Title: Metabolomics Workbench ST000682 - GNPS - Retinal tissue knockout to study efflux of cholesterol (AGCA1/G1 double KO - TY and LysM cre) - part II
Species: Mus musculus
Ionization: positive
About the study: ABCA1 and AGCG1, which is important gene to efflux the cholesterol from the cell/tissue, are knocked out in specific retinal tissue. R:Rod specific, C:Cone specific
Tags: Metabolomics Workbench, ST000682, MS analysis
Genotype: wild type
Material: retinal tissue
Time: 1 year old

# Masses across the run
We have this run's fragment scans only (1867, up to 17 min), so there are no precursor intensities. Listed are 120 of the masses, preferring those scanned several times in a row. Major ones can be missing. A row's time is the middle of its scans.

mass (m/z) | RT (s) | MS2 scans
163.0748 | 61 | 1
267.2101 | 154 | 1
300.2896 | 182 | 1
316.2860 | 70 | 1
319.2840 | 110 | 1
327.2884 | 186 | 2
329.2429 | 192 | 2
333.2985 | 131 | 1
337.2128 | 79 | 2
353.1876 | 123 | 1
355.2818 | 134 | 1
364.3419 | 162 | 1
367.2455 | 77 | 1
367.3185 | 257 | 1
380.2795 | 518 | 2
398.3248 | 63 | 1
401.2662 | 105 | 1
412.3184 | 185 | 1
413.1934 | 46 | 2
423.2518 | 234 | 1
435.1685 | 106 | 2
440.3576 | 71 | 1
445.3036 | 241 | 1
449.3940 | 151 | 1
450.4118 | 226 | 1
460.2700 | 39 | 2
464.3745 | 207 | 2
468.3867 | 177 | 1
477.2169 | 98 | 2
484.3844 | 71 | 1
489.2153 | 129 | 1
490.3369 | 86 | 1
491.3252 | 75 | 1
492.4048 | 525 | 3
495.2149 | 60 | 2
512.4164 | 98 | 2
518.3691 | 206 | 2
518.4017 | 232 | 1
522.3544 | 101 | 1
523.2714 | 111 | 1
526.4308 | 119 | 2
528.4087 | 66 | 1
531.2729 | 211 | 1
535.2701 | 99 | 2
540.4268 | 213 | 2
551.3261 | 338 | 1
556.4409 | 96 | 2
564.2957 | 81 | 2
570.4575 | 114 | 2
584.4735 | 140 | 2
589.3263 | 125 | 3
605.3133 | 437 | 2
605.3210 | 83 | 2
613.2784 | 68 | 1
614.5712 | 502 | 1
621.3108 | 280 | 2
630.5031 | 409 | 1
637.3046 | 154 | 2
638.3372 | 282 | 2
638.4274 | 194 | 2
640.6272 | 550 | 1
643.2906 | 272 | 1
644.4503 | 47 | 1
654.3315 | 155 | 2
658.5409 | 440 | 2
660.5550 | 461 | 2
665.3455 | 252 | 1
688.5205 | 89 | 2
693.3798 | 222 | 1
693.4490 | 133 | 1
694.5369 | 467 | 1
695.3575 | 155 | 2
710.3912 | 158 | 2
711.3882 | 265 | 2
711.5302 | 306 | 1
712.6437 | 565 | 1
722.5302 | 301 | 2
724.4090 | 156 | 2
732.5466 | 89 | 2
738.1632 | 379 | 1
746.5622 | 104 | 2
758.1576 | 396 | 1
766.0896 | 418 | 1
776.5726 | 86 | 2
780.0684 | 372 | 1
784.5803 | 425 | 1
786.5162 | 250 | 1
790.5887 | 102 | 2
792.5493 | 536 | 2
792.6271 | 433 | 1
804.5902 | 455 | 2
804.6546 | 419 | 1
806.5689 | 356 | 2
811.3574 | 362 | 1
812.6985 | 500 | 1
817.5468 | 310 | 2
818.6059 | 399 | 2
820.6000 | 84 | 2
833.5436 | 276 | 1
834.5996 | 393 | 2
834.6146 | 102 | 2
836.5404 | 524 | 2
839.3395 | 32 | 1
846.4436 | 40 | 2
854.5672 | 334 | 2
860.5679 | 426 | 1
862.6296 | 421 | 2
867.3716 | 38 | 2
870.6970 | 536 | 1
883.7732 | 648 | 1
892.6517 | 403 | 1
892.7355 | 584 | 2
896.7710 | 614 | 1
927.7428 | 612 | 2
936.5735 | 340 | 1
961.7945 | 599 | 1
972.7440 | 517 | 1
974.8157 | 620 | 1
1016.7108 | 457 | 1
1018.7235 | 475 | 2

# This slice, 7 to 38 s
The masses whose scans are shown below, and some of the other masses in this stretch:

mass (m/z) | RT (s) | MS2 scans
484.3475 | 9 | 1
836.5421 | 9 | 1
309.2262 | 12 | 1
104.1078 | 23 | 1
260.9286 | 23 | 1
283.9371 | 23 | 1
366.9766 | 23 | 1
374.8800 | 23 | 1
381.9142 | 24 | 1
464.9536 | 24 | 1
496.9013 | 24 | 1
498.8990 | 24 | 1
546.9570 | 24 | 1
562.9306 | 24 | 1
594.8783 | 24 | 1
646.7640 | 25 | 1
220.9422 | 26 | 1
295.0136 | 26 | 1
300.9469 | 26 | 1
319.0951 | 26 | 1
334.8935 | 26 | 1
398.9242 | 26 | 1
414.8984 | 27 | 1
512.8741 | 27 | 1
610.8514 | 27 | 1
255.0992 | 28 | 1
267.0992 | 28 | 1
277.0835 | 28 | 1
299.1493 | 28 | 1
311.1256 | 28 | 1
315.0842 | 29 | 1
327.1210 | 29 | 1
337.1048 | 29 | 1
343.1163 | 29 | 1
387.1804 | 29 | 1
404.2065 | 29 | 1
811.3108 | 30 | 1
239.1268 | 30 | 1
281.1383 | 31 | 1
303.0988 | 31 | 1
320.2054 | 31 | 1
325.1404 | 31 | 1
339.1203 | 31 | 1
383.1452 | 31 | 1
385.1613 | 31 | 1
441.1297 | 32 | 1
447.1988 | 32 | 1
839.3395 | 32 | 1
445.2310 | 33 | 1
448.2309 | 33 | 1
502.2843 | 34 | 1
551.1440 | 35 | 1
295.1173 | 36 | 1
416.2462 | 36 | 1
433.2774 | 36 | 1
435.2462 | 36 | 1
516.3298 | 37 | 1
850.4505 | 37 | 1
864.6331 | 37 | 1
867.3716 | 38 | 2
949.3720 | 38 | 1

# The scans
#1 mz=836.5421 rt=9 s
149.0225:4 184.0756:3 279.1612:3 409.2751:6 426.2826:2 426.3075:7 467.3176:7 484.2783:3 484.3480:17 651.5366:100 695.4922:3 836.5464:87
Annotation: Fragments are those of a phosphatidylserine. Mass fits PS 40:6, C46H78NO10P, as [M+H]+.
Peak formulas, by exact mass:
836.5464: C46H79NO10P+ precursor
467.3176: C30H43O4+
409.2751: C27H37O3+
149.0225: C8H5O3+

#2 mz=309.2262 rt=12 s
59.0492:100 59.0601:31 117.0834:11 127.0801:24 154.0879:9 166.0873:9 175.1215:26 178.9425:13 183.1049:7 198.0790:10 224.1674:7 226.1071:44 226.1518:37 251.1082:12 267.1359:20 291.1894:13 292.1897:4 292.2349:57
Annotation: By mass alone: 59.0601 C2H7N2+, 59.0492 C3H7O+. Formula: undetermined. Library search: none.

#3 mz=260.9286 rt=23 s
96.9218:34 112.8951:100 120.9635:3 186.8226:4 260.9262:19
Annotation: Likely inorganic or metal-containing ion.

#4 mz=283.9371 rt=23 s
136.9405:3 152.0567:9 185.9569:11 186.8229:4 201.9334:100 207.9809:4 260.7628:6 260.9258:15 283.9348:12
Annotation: Likely inorganic or metal-containing ion.

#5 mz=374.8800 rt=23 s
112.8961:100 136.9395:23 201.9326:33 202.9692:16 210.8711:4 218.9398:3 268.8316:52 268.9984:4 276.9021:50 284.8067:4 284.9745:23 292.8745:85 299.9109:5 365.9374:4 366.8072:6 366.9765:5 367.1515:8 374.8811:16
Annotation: Likely inorganic or metal-containing ion.

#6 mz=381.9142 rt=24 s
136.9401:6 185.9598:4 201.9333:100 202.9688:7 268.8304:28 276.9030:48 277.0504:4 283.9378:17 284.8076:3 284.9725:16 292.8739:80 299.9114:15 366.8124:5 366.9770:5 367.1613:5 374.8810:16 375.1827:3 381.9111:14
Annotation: Likely inorganic or metal-containing ion.

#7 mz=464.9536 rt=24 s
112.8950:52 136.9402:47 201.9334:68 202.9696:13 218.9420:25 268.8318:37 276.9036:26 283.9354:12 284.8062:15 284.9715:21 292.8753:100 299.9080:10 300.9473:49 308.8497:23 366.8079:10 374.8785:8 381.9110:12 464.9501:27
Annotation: Likely inorganic or metal-containing ion.

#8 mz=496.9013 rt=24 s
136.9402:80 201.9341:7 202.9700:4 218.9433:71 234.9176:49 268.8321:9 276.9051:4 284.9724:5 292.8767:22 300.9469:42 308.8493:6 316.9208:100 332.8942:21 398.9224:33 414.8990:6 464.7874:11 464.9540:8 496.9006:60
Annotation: Likely inorganic or metal-containing ion.

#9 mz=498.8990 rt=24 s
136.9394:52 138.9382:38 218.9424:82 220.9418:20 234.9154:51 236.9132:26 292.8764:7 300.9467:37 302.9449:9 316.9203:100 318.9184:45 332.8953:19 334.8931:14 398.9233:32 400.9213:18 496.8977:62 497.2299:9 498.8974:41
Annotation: Likely salt cluster ion.

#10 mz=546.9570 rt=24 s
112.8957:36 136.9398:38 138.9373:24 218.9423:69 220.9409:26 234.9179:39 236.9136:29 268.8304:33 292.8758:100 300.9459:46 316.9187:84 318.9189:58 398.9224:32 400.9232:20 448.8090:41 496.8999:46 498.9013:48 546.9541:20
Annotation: Likely inorganic or metal-containing ion.

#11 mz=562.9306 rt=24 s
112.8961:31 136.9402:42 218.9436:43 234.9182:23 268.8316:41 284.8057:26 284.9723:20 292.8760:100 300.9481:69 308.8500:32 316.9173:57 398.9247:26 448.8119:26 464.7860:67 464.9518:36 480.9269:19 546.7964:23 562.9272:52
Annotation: Likely inorganic or metal-containing ion.

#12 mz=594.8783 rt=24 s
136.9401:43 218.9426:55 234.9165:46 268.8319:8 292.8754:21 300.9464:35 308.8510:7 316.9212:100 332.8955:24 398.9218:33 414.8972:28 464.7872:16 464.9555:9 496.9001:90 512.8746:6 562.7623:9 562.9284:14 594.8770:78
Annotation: Likely inorganic or metal-containing ion.

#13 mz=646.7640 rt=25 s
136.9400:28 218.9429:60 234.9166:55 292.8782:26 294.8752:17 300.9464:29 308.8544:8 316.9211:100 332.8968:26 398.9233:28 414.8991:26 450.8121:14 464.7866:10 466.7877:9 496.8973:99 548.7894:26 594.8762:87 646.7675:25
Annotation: Likely inorganic or metal-containing ion.

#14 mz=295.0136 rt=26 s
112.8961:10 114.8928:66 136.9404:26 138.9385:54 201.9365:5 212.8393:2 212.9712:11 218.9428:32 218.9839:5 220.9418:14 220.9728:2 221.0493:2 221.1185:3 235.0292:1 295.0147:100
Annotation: Likely inorganic or metal-containing ion.

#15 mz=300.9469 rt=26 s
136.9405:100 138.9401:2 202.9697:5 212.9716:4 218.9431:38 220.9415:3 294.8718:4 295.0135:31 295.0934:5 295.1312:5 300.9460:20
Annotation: Likely inorganic or metal-containing ion.

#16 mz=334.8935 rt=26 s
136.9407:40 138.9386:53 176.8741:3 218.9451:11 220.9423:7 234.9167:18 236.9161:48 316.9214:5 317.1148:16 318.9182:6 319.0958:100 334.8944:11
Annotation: Likely inorganic or metal-containing ion.

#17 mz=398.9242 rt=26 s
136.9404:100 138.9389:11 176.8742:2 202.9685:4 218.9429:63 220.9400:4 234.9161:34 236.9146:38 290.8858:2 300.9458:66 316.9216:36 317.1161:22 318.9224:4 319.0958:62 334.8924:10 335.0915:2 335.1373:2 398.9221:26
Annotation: Likely inorganic or metal-containing ion.

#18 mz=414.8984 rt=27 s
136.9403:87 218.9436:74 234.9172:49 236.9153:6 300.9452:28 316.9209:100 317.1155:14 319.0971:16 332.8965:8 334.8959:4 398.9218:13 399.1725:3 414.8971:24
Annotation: Likely inorganic or metal-containing ion.

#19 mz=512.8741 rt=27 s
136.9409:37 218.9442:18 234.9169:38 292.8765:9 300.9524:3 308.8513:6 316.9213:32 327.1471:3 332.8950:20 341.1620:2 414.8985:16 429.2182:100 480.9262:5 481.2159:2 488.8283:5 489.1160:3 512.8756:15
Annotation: Likely inorganic or metal-containing ion.

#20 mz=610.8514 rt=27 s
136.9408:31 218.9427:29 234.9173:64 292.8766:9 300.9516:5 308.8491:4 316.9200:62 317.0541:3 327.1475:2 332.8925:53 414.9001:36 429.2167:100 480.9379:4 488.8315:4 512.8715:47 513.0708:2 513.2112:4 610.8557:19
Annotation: Likely inorganic or metal-containing ion.

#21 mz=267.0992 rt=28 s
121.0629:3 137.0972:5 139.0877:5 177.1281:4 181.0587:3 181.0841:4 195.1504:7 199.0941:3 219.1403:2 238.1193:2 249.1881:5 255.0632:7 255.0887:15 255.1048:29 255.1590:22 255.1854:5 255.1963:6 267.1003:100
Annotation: By mass alone: 139.0877 C7H11N2O+, 137.0972 C9H13O+. Formula: undetermined. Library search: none.

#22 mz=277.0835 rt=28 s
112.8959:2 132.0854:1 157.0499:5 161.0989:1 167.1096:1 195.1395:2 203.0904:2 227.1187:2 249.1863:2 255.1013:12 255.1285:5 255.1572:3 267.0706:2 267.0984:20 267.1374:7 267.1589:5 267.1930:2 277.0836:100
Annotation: Composition C13H18KO4+; not identified further. This ion alone may not settle the call.

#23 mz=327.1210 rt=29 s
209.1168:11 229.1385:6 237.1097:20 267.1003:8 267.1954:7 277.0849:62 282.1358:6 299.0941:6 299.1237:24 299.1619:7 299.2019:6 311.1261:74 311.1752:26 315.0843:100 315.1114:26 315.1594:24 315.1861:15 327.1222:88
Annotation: Tentative composition C17H20NaO5+. This scan alone may not settle the call.

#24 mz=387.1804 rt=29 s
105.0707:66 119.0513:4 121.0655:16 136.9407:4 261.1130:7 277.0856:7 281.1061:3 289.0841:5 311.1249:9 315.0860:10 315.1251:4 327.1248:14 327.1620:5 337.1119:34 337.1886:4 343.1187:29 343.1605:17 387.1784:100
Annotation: Ion C22H27O6+, likely [M+H]+ of C22H26O6; structure open.
Candidates for C22H26O6 [M+H]+, with the chance of each:
Cc1ccc(C2OC3COC(c4ccc(C)cc4)OC3C(C(O)CO)O2)cc1: 0.48
something else: 0.52
Peak formulas, by exact mass:
387.1784: C22H27O6+ precursor
343.1187: C19H19O6+ (C3H8 lost)
327.1248: C19H19O5+ (C3H8O lost)
315.0860: C17H15O6+ (C5H12 lost)
261.1130: C15H17O4+ (C7H10O2 lost)
121.0655: C8H9O+
105.0707: C8H9+

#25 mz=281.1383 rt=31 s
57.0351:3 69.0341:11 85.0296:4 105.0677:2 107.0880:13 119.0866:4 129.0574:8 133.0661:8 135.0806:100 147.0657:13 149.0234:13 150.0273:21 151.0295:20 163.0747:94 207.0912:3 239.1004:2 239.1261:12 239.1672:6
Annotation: Tentative composition C15H21O5+.
Peak formulas, by exact mass:
163.0747: C10H11O2+ (C5H10O3 lost)
149.0234: C8H5O3+ (C7H16O2 lost)
147.0657: C6H11O4+ (C9H10O lost)
135.0806: C9H11O+ (C6H10O4 lost)
119.0866: C9H11+ (C6H10O5 lost)
69.0341: C4H5O+

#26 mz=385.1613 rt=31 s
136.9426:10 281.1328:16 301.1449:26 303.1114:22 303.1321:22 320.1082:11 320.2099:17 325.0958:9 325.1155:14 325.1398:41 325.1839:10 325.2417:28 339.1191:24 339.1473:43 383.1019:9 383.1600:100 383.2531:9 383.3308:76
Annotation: Mass differences fit C2H6O to 339.1191, C2H4O2 to 325.1398. Formula: undetermined. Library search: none.

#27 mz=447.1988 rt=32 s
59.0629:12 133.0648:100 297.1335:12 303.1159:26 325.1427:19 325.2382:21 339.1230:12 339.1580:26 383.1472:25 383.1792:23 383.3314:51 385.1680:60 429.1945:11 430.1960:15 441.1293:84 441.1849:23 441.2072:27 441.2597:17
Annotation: [M+Na]+ of C22H32O8; best candidate, uncertain: Didrovaltrate, CC(=O)OC1CC2C(COC(=O)CC(C)C)=COC(OC(=O)CC(C)C)C2C12CO2.

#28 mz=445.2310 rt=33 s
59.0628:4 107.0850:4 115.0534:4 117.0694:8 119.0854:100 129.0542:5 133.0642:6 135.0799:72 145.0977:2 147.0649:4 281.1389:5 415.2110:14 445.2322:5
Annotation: By mass alone: 119.0854 C9H11+, 117.0694 C9H9+. Formula: undetermined. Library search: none.

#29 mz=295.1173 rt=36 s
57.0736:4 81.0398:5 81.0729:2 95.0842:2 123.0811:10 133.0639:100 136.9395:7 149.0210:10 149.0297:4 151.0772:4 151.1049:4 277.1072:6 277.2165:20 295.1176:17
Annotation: Tentative composition C15H19O6+. This scan alone may not settle the call.

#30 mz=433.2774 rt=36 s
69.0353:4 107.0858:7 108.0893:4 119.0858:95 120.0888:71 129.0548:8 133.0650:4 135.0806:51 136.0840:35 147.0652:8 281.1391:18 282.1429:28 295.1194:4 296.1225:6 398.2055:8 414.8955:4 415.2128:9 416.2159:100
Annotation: By mass alone: 119.0858 C9H11+, 107.0858 C8H11+. Formula: undetermined. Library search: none.

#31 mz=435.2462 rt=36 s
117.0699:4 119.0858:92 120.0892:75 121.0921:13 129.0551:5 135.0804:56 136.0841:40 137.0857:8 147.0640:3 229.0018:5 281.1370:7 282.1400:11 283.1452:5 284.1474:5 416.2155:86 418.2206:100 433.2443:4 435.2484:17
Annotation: Mass differences fit NH3 to 418.2206. By mass alone: 119.0858 C9H11+. Formula: undetermined. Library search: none.

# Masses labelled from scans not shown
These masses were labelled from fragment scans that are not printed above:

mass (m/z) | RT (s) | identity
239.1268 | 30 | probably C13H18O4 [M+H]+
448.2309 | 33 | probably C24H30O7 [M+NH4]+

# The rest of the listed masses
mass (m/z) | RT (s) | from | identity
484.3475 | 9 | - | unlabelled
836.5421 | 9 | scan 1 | PS 40:6, C46H78NO10P [M+H]+
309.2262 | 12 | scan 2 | unlabelled
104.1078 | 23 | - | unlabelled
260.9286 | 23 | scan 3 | probably an inorganic or metal-containing ion
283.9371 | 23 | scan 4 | probably an inorganic or metal-containing ion
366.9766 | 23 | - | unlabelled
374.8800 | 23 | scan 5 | probably an inorganic or metal-containing ion
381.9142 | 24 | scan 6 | probably an inorganic or metal-containing ion
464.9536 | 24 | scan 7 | probably an inorganic or metal-containing ion
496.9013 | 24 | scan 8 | probably an inorganic or metal-containing ion
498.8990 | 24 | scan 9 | probably a salt cluster ion
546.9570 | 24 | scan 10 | probably an inorganic or metal-containing ion
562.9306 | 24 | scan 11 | probably an inorganic or metal-containing ion
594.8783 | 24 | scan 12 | probably an inorganic or metal-containing ion
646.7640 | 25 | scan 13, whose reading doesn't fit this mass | unlabelled
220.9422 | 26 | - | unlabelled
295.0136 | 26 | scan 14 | probably an inorganic or metal-containing ion
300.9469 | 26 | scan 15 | probably an inorganic or metal-containing ion
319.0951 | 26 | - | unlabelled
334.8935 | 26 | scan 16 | probably an inorganic or metal-containing ion
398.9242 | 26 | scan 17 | probably an inorganic or metal-containing ion
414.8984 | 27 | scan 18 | probably an inorganic or metal-containing ion
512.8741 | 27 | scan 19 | probably an inorganic or metal-containing ion
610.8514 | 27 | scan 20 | probably an inorganic or metal-containing ion
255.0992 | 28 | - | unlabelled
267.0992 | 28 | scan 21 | unlabelled
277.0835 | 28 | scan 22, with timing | probably [M+K]+ of the molecule that gives 239.1268 (C13H18O4)
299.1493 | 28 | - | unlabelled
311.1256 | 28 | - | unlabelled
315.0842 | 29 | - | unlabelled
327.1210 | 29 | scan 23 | tentatively C17H20NaO5+
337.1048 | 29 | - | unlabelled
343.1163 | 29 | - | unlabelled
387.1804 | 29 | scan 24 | probably C22H26O6 [M+H]+
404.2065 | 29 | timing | probably [M+NH4]+ of the molecule that gives 387.1804 (C22H26O6)
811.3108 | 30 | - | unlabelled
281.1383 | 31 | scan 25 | tentatively C15H21O5+
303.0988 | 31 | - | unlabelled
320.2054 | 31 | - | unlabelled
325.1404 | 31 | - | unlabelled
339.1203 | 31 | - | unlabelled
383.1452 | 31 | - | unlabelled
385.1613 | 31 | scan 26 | unlabelled
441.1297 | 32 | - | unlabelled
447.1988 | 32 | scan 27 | tentatively Didrovaltrate, C22H32O8 [M+Na]+
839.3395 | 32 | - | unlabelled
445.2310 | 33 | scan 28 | unlabelled
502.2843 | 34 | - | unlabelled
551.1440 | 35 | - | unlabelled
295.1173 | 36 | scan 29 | tentatively C15H19O6+
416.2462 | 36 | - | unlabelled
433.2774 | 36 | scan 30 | unlabelled
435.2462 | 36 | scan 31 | unlabelled
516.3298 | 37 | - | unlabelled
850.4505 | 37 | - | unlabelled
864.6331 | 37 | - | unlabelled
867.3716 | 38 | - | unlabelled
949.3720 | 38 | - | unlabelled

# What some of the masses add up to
- At 29 s, 2 masses probably come from one molecule, C22H26O6: 387.1804 [M+H]+ and 404.2065 [M+NH4]+.
- At 30 s, 2 masses probably come from one molecule, C13H18O4: 239.1268 [M+H]+ and 277.0835 [M+K]+.